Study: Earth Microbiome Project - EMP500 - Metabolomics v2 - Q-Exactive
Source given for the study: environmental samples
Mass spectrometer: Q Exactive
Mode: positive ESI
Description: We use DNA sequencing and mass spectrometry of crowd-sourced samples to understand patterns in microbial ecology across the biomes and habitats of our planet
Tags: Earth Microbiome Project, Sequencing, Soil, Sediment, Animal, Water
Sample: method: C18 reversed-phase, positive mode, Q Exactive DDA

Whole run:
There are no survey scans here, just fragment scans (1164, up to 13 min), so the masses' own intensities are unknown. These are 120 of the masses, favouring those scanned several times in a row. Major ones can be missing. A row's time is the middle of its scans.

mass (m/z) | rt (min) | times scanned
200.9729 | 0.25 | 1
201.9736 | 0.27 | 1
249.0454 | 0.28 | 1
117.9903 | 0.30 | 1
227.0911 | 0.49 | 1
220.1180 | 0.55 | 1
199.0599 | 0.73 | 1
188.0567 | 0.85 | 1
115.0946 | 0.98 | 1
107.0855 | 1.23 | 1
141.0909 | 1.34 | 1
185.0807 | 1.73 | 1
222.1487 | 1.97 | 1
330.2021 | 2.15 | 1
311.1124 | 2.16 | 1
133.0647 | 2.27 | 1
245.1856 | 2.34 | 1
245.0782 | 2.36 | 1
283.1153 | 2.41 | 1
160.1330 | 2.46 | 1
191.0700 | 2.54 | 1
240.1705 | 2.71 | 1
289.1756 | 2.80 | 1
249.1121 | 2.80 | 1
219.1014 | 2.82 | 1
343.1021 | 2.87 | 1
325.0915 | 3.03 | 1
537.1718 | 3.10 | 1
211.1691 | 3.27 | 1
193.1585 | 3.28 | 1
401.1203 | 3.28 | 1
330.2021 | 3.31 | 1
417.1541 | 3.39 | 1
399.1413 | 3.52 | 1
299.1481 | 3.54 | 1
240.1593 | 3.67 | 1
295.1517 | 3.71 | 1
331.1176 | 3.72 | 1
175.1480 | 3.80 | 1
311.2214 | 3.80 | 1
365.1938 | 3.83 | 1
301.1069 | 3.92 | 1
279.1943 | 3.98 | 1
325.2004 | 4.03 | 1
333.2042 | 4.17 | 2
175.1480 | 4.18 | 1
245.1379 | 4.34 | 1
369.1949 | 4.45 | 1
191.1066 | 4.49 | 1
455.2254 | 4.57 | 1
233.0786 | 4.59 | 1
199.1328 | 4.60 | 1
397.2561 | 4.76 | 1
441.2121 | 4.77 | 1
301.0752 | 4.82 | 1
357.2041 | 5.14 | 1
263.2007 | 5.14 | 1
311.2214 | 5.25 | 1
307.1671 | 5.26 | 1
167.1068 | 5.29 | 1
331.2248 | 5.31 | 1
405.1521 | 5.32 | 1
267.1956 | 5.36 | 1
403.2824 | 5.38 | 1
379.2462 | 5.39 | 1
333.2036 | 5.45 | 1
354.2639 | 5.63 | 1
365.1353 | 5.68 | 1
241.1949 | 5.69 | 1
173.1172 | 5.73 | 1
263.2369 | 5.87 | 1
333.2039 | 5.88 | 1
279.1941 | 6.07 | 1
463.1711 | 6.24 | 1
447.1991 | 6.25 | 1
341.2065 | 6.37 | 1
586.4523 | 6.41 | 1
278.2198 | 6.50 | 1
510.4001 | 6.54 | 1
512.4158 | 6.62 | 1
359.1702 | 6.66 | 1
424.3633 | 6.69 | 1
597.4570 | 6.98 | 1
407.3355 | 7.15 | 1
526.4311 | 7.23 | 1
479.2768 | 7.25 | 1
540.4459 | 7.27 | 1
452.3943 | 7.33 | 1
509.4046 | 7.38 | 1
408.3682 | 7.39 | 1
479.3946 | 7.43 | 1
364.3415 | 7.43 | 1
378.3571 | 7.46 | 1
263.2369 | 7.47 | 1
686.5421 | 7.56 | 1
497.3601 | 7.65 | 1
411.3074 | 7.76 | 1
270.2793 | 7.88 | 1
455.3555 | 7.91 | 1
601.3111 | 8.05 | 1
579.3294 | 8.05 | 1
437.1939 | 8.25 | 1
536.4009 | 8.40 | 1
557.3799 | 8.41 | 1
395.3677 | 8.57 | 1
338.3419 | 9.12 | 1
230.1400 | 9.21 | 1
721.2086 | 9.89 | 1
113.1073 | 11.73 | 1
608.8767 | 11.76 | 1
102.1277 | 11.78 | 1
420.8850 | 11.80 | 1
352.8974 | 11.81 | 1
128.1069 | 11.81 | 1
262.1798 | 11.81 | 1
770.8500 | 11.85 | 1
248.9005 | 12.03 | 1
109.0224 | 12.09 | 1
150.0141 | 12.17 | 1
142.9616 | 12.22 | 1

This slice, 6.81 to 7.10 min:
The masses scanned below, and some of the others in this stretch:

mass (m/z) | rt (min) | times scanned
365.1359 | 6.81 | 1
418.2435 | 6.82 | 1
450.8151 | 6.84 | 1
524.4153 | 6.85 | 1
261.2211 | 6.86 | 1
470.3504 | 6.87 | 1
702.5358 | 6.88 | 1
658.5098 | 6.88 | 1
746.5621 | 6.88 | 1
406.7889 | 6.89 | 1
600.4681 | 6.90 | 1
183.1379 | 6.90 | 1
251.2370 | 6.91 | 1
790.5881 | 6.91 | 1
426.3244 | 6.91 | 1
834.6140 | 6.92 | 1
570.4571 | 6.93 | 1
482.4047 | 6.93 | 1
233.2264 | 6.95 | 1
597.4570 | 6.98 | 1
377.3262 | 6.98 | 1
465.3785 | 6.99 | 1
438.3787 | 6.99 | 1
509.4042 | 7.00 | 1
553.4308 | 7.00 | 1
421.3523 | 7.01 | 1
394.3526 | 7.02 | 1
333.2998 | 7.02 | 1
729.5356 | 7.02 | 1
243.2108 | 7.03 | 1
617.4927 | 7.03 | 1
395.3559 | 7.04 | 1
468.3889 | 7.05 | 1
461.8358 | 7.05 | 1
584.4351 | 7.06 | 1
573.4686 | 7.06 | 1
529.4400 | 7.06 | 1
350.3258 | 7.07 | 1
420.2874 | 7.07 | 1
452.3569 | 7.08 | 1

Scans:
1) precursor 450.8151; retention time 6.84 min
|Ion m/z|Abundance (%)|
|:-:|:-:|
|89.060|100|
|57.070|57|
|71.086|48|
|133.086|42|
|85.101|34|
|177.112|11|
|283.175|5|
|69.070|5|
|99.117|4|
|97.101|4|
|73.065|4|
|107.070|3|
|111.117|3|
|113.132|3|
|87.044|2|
Small ions: 133.086 C6H13O3+, 89.060 C4H9O2+, 85.101 C6H13+, 71.086 C5H11+, 69.070 C5H9+, 57.070 C4H9+. Possible markers: 133.086 (polyethylene glycol unit), 89.060 (polyethylene glycol unit). No formula scored well. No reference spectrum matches.

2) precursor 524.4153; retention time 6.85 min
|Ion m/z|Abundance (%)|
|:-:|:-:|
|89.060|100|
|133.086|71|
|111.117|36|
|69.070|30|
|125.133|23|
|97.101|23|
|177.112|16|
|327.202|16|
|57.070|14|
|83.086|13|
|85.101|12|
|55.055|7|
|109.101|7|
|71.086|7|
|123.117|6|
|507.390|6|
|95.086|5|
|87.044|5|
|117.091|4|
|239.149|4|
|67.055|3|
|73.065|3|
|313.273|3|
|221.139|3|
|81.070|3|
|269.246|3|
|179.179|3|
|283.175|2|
Likely formula C27H54O8 ([M+NH4]+, ion C27H58NO8+). (p = 0.92).
Peaks:
m/z 55.055 C4H7+
m/z 57.070 C4H9+
m/z 69.070 C5H9+
m/z 71.086 C5H11+
m/z 83.086 C6H11+
m/z 85.101 C6H13+
m/z 87.044 C4H7O2+
m/z 95.086 C7H11+
m/z 97.101 C7H13+
m/z 109.101 C8H13+
m/z 111.117 C8H15+
m/z 117.091 C6H13O2+
m/z 123.117 C9H15+
m/z 125.133 C9H17+
m/z 239.149 C10H23O6+
m/z 327.202 C14H31O8+ (C13H27N lost)
m/z 507.390 C27H55O8+ (NH3 lost)

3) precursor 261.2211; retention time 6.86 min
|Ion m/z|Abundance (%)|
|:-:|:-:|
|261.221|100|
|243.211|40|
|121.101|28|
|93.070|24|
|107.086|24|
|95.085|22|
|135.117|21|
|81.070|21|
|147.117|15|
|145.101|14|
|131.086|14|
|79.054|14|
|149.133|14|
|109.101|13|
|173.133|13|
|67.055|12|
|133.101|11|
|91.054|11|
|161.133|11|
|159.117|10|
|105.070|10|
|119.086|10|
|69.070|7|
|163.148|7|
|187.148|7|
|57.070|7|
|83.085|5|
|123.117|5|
A weak lead: FA 18:3, C18H30O2, [M+H-H2O]+. (p = 0.54).
Peaks:
m/z 57.070 C4H9+
m/z 67.055 C5H7+ (C13H22O lost)
m/z 69.070 C5H9+ (C13H20O lost)
m/z 79.054 C6H7+ (C12H22O lost)
m/z 81.070 C6H9+ (C12H20O lost)
m/z 83.085 C6H11+ (C12H18O lost)
m/z 91.054 C7H7+ (C11H22O lost)
m/z 93.070 C7H9+ (C11H20O lost)
m/z 95.085 C7H11+ (C11H18O lost)
m/z 105.070 C8H9+ (C10H20O lost)
m/z 107.086 C8H11+ (C10H18O lost)
m/z 109.101 C8H13+ (C10H16O lost)
m/z 119.086 C9H11+ (C9H18O lost)
m/z 121.101 C9H13+ (C9H16O lost)
m/z 123.117 C9H15+ (C9H14O lost)
m/z 131.086 C10H11+ (C8H18O lost)
m/z 133.101 C10H13+ (C8H16O lost)
m/z 135.117 C10H15+ (C8H14O lost)
m/z 145.101 C11H13+ (C7H16O lost)
m/z 147.117 C11H15+ (C7H14O lost)
m/z 149.133 C11H17+ (C7H12O lost)
m/z 159.117 C12H15+ (C6H14O lost)
m/z 161.133 C12H17+ (C6H12O lost)
m/z 163.148 C12H19+ (C6H10O lost)
m/z 173.133 C13H17+ (C5H12O lost)
m/z 187.148 C14H19+ (C4H10O lost)
m/z 243.211 C18H27+ (H2O lost)
m/z 261.221 C18H29O+ precursor

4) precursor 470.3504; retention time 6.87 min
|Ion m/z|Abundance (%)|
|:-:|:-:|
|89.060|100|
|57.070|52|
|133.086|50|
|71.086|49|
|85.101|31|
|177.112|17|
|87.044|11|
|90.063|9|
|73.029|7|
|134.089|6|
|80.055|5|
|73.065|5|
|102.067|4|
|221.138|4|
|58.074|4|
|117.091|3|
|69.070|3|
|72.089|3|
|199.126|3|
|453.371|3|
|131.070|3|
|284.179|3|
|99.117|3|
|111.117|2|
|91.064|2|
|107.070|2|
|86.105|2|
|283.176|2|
Small ions: 133.086 C6H13O3+, 89.060 C4H9O2+, 87.044 C4H7O2+, 85.101 C6H13+, 73.029 C3H5O2+, 71.086 C5H11+, 57.070 C4H9+. Possible markers: 133.086 (polyethylene glycol unit), 89.060 (polyethylene glycol unit). No formula scored well. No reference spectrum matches.

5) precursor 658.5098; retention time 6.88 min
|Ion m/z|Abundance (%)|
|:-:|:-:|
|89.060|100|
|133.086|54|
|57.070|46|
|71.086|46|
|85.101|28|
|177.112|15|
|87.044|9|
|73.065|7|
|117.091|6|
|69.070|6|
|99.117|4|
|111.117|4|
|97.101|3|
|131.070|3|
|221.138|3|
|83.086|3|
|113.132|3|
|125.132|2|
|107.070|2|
Tentatively C13-Alcohol-10-ethoxylate, CCCCCCCCCCCCCOCCOCCOCCOCCOCCOCCOCCOCCOCCOCCO or a related isomer (C33H68O11, [M+NH4]+). (p = 0.53). Likely class: Organooxygen compounds.
Chance of each structure for C33H68O11 [M+NH4]+:
C13-Alcohol-10-ethoxylate, CCCCCCCCCCCCCOCCOCCOCCOCCOCCOCCOCCOCCOCCOCCO (38%)
CC(C)CCCCCCCCCCOCCOCCOCCOCCOCCOCCOCCOCCOCCOCCO (4%)
other (58%)
Peaks:
m/z 57.070 C4H9+
m/z 69.070 C5H9+
m/z 71.086 C5H11+
m/z 73.065 C4H9O+
m/z 85.101 C6H13+
m/z 87.044 C4H7O2+
m/z 89.060 C4H9O2+
m/z 99.117 C7H15+
m/z 111.117 C8H15+
m/z 117.091 C6H13O2+
m/z 133.086 C6H13O3+
m/z 177.112 C8H17O4+

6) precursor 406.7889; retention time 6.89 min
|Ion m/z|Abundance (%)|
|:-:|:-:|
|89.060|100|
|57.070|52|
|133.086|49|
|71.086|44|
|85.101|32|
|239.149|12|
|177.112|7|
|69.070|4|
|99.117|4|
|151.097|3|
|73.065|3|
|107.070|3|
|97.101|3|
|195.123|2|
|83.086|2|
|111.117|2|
Small ions: 133.086 C6H13O3+, 89.060 C4H9O2+, 85.101 C6H13+, 71.086 C5H11+, 57.070 C4H9+. Possible markers: 133.086 (polyethylene glycol unit), 89.060 (polyethylene glycol unit). No formula scored well. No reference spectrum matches.

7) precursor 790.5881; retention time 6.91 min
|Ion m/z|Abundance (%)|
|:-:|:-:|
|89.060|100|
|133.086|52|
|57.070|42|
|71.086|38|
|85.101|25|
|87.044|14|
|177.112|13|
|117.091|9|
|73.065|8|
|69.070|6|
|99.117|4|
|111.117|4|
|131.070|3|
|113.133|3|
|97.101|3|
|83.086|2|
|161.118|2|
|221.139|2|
Likely formula C39H80O14 ([M+NH4]+, ion C39H84NO14+). (p = 0.90). Likely class: Organooxygen compounds.
Chance of each structure for C39H80O14 [M+NH4]+:
CCCCCCCCCCCCCOCCOCCOCCOCCOCCOCCOCCOCCOCCOCCOCCOCCOCCO (26%)
CC(C)CCCCCCCCCCOCCOCCOCCOCCOCCOCCOCCOCCOCCOCCOCCOCCOCCO (5%)
other (69%)
Peaks:
m/z 57.070 C4H9+
m/z 69.070 C5H9+
m/z 71.086 C5H11+
m/z 73.065 C4H9O+
m/z 85.101 C6H13+
m/z 87.044 C4H7O2+
m/z 89.060 C4H9O2+
m/z 117.091 C6H13O2+
m/z 133.086 C6H13O3+
m/z 177.112 C8H17O4+

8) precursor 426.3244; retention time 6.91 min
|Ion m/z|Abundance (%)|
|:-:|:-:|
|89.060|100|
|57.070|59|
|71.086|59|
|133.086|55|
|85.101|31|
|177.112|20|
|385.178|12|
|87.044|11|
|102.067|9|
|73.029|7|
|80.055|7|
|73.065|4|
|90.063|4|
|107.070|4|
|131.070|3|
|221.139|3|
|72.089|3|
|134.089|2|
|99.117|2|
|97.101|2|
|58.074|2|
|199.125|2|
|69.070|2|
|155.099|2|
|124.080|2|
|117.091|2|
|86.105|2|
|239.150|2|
Small ions: 133.086 C6H13O3+, 89.060 C4H9O2+, 87.044 C4H7O2+, 85.101 C6H13+, 73.029 C3H5O2+, 71.086 C5H11+, 57.070 C4H9+. Possible markers: 133.086 (polyethylene glycol unit), 89.060 (polyethylene glycol unit). No formula scored well. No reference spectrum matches.

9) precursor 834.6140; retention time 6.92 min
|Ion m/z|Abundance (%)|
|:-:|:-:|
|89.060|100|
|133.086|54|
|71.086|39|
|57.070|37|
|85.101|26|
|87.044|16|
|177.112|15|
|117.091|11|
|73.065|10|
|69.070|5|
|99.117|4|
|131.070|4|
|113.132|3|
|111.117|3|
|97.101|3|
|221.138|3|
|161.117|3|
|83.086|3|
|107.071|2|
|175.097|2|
Likely formula C41H84O15 ([M+NH4]+, ion C41H88NO15+). (p = 0.83). Likely class: Organooxygen compounds.
Chance of each structure for C41H84O15 [M+NH4]+:
CCCCCCCCCCCCCOCCOCCOCCOCCOCCOCCOCCOCCOCCOCCOCCOCCOCCOCCO (28%)
CC(C)CCCCCCCCCCOCCOCCOCCOCCOCCOCCOCCOCCOCCOCCOCCOCCOCCOCCO (6%)
other (66%)
Peaks:
m/z 57.070 C4H9+
m/z 69.070 C5H9+
m/z 71.086 C5H11+
m/z 73.065 C4H9O+
m/z 85.101 C6H13+
m/z 87.044 C4H7O2+
m/z 89.060 C4H9O2+
m/z 99.117 C7H15+
m/z 117.091 C6H13O2+
m/z 133.086 C6H13O3+
m/z 177.112 C8H17O4+

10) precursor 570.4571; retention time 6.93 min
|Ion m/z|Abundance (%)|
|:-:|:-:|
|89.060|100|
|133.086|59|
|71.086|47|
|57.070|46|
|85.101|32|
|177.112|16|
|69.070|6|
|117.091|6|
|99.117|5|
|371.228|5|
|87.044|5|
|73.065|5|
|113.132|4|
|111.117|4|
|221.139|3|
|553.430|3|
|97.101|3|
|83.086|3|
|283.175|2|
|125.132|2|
Tentatively CCCCCCCCCCCCCOCCOCCOCCOCCOCCOCCOCCOCCO or a related isomer (C29H60O9, [M+NH4]+). (p = 0.52). Likely class: Organooxygen compounds.
Chance of each structure for C29H60O9 [M+NH4]+:
CCCCCCCCCCCCCOCCOCCOCCOCCOCCOCCOCCOCCO (41%)
CC(C)CCCCCCCCCCOCCOCCOCCOCCOCCOCCOCCOCCO (10%)
other (49%)
Peaks:
m/z 57.070 C4H9+
m/z 69.070 C5H9+
m/z 71.086 C5H11+
m/z 73.065 C4H9O+
m/z 85.101 C6H13+
m/z 87.044 C4H7O2+
m/z 89.060 C4H9O2+
m/z 99.117 C7H15+
m/z 113.132 C8H17+
m/z 117.091 C6H13O2+
m/z 133.086 C6H13O3+
m/z 177.112 C8H17O4+
m/z 371.228 C16H35O9+ (C13H29N lost)

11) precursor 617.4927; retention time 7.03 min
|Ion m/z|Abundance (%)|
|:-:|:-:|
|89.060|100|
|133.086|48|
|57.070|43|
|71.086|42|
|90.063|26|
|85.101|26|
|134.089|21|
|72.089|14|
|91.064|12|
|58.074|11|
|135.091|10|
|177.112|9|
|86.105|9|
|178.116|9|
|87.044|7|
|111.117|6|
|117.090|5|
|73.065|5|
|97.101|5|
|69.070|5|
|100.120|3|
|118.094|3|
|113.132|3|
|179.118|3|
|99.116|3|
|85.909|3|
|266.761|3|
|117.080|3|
Ion formula probably C30H69N2O10+. This ion alone may not settle the call. (p = 0.63).
Peaks:
m/z 57.070 C4H9+
m/z 69.070 C5H9+
m/z 71.086 C5H11+
m/z 73.065 C4H9O+
m/z 85.101 C6H13+
m/z 87.044 C4H7O2+
m/z 89.060 C4H9O2+
m/z 97.101 C7H13+
m/z 111.117 C8H15+
m/z 117.090 C6H13O2+
m/z 133.086 C6H13O3+
m/z 177.112 C8H17O4+

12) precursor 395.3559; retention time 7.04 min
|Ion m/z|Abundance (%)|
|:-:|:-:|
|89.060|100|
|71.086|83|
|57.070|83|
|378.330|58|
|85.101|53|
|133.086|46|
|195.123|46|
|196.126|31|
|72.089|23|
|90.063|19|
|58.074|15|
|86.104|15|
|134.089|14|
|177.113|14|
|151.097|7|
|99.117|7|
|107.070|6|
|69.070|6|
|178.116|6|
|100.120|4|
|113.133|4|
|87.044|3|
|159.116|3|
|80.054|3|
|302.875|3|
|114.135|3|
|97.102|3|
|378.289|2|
Neutral losses: NH3 to 378.330. Small ions: 151.097 C6H15O4+, 133.086 C6H13O3+, 107.070 C4H11O3+, 99.117 C7H15+, 89.060 C4H9O2+, 85.101 C6H13+, 71.086 C5H11+, 69.070 C5H9+, 57.070 C4H9+. Possible markers: 133.086 (polyethylene glycol unit), 89.060 (polyethylene glycol unit). No formula scored well. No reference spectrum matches.

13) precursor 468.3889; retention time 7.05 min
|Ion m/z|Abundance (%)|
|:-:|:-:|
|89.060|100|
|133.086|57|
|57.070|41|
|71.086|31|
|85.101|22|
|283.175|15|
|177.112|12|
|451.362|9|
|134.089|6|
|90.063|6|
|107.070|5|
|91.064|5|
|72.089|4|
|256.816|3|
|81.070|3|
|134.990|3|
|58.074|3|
Tentatively Hexaethylene glycol monododecyl ether, CCCCCCCCCCCCOCCOCCOCCOCCOCCOCCO or a related isomer (C24H50O7, [M+NH4]+). (p = 0.55). Likely class: Organooxygen compounds.
Peaks:
m/z 57.070 C4H9+
m/z 71.086 C5H11+
m/z 85.101 C6H13+
m/z 107.070 C4H11O3+
m/z 283.175 C12H27O7+ (C12H27N lost)
m/z 451.362 C24H51O7+ (NH3 lost)

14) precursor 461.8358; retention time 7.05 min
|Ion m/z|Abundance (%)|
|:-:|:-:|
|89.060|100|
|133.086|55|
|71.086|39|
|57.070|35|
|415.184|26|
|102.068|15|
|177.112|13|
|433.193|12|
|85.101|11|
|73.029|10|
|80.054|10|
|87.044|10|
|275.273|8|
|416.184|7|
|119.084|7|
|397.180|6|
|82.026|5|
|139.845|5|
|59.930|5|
Small ions: 133.086 C6H13O3+, 89.060 C4H9O2+, 87.044 C4H7O2+, 85.101 C6H13+, 73.029 C3H5O2+, 71.086 C5H11+, 57.070 C4H9+. Possible markers: 133.086 (polyethylene glycol unit), 89.060 (polyethylene glycol unit). No formula scored well. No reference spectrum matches.

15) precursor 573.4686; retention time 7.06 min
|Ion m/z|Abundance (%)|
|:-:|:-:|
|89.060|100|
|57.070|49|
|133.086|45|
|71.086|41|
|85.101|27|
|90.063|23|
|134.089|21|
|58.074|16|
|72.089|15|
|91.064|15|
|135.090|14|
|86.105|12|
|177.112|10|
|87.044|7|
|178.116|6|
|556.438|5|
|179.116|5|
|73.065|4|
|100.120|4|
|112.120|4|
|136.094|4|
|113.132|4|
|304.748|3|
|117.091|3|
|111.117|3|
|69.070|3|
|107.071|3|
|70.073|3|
Ion formula probably C28H65N2O9+. This ion alone may not settle the call. (p = 0.74).
Peaks:
m/z 57.070 C4H9+
m/z 71.086 C5H11+
m/z 73.065 C4H9O+
m/z 85.101 C6H13+
m/z 87.044 C4H7O2+
m/z 89.060 C4H9O2+
m/z 133.086 C6H13O3+
m/z 177.112 C8H17O4+

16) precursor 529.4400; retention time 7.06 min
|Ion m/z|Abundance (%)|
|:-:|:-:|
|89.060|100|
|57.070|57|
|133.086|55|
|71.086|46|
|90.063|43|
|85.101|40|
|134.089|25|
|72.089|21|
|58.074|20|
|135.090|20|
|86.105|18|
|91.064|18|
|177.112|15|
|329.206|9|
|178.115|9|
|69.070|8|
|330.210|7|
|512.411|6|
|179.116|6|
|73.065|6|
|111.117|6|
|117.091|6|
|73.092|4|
Small ions: 133.086 C6H13O3+, 117.091 C6H13O2+, 111.117 C8H15+, 89.060 C4H9O2+, 85.101 C6H13+, 73.065 C4H9O+, 71.086 C5H11+, 69.070 C5H9+, 57.070 C4H9+. Possible markers: 133.086 (polyethylene glycol unit), 89.060 (polyethylene glycol unit). No formula scored well. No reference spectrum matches.

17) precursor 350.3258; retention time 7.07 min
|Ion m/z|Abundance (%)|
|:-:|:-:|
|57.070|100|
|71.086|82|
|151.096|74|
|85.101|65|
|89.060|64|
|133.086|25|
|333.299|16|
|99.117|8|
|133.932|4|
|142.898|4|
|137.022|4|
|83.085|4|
Tentatively 2-[2-(2-tridecoxyethoxy)ethoxy]ethanol, CCCCCCCCCCCCCOCCOCCOCCO or a related isomer (C19H40O4, [M+NH4]+). (p = 0.58). Likely class: Organooxygen compounds.
Peaks:
m/z 57.070 C4H9+
m/z 71.086 C5H11+
m/z 83.085 C6H11+
m/z 85.101 C6H13+
m/z 99.117 C7H15+
m/z 151.096 C6H15O4+ (C13H29N lost)
m/z 333.299 C19H41O4+ (NH3 lost)

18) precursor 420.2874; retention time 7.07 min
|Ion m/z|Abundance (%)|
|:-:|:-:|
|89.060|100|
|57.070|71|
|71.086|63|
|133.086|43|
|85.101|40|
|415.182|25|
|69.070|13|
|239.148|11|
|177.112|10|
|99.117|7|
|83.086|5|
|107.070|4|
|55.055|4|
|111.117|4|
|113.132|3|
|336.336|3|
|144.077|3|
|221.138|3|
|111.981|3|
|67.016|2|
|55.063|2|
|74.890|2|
Ion formula probably C26H39NNaO2+. This ion alone may not settle the call. (p = 0.76).
Peaks:
m/z 57.070 C4H9+
m/z 69.070 C5H9+
m/z 71.086 C5H11+
m/z 83.086 C6H11+
m/z 85.101 C6H13+
m/z 99.117 C7H15+

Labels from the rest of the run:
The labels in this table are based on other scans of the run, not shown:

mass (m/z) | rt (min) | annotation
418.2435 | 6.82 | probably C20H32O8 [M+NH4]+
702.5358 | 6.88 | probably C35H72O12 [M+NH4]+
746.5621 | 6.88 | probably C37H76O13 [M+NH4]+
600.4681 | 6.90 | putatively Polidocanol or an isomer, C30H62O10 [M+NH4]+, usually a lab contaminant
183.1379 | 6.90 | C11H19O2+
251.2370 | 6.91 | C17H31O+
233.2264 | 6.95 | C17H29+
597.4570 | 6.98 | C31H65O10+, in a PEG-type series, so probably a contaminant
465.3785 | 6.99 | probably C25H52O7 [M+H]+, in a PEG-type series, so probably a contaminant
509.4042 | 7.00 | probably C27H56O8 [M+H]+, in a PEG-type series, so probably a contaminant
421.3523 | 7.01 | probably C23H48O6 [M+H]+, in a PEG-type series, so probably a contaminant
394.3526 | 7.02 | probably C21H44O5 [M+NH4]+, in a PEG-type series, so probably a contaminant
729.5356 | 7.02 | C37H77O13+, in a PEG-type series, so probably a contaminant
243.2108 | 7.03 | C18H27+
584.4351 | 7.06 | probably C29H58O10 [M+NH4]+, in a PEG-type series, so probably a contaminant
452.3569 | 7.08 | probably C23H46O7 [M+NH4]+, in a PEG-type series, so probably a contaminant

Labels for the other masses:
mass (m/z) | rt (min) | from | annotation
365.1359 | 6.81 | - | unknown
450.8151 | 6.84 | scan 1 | unknown
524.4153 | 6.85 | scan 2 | probably C27H54O8 [M+NH4]+
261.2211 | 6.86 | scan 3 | tentatively FA 18:3, C18H30O2 [M+H-H2O]+
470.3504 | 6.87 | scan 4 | unknown
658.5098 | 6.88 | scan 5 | tentatively C13-Alcohol-10-ethoxylate or an isomer, C33H68O11 [M+NH4]+, usually a lab contaminant
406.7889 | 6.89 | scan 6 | unknown
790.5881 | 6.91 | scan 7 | probably C39H80O14 [M+NH4]+
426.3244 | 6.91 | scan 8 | unknown
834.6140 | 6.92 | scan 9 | probably C41H84O15 [M+NH4]+
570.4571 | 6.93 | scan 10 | tentatively CCCCCCCCCCCCCOCCOCCOCCOCCOCCOCCOCCOCCO or an isomer, C29H60O9 [M+NH4]+, usually a lab contaminant
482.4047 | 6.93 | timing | probably [M+NH4]+ of the molecule that gives 465.3785 (C25H52O7), in a PEG-type series, so probably a contaminant
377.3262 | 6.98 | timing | probably [M+H]+ of the molecule that gives 394.3526 (C21H44O5), in a PEG-type series, so probably a contaminant
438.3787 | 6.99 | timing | probably [M+NH4]+ of the molecule that gives 421.3523 (C23H48O6), in a PEG-type series, so probably a contaminant
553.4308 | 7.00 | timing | probably [M+H]+ of the molecule that gives 570.4571 (tentatively CCCCCCCCCCCCCOCCOCCOCCOCCOCCOCCOCCOCCO or an isomer), usually a lab contaminant
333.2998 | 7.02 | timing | probably [M+H]+ of the molecule that gives 350.3258 (tentatively 2-[2-(2-tridecoxyethoxy)ethoxy]ethanol or an isomer), usually a lab contaminant
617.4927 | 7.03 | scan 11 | tentatively C30H69N2O10+
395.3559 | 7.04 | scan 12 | unknown
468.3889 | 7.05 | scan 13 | tentatively Hexaethylene glycol monododecyl ether or an isomer, C24H50O7 [M+NH4]+, usually a lab contaminant
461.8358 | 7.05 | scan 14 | unknown
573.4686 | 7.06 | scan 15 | tentatively C28H65N2O9+
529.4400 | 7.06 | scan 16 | unknown
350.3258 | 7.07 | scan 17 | tentatively 2-[2-(2-tridecoxyethoxy)ethoxy]ethanol or an isomer, C19H40O4 [M+NH4]+, usually a lab contaminant
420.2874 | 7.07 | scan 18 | tentatively C26H39NNaO2+

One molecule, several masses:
- At 6.93 min, 2 masses probably come from one molecule, tentatively CCCCCCCCCCCCCOCCOCCOCCOCCOCCOCCOCCOCCO or an isomer (C29H60O9), usually a lab contaminant: 570.4571 [M+NH4]+ and 553.4308 [M+H]+.
- At 6.99 min, 2 masses probably come from one molecule, C25H52O7, in a PEG-type series, so probably a contaminant: 465.3785 [M+H]+ and 482.4047 [M+NH4]+.
- At 7.01 min, 2 masses probably come from one molecule, C23H48O6, in a PEG-type series, so probably a contaminant: 421.3523 [M+H]+ and 438.3787 [M+NH4]+.
- At 7.02 min, 2 masses probably come from one molecule, C21H44O5, in a PEG-type series, so probably a contaminant: 394.3526 [M+NH4]+ and 377.3262 [M+H]+.
- At 7.07 min, 2 masses probably come from one molecule, tentatively 2-[2-(2-tridecoxyethoxy)ethoxy]ethanol or an isomer (C19H40O4), usually a lab contaminant: 350.3258 [M+NH4]+ and 333.2998 [M+H]+.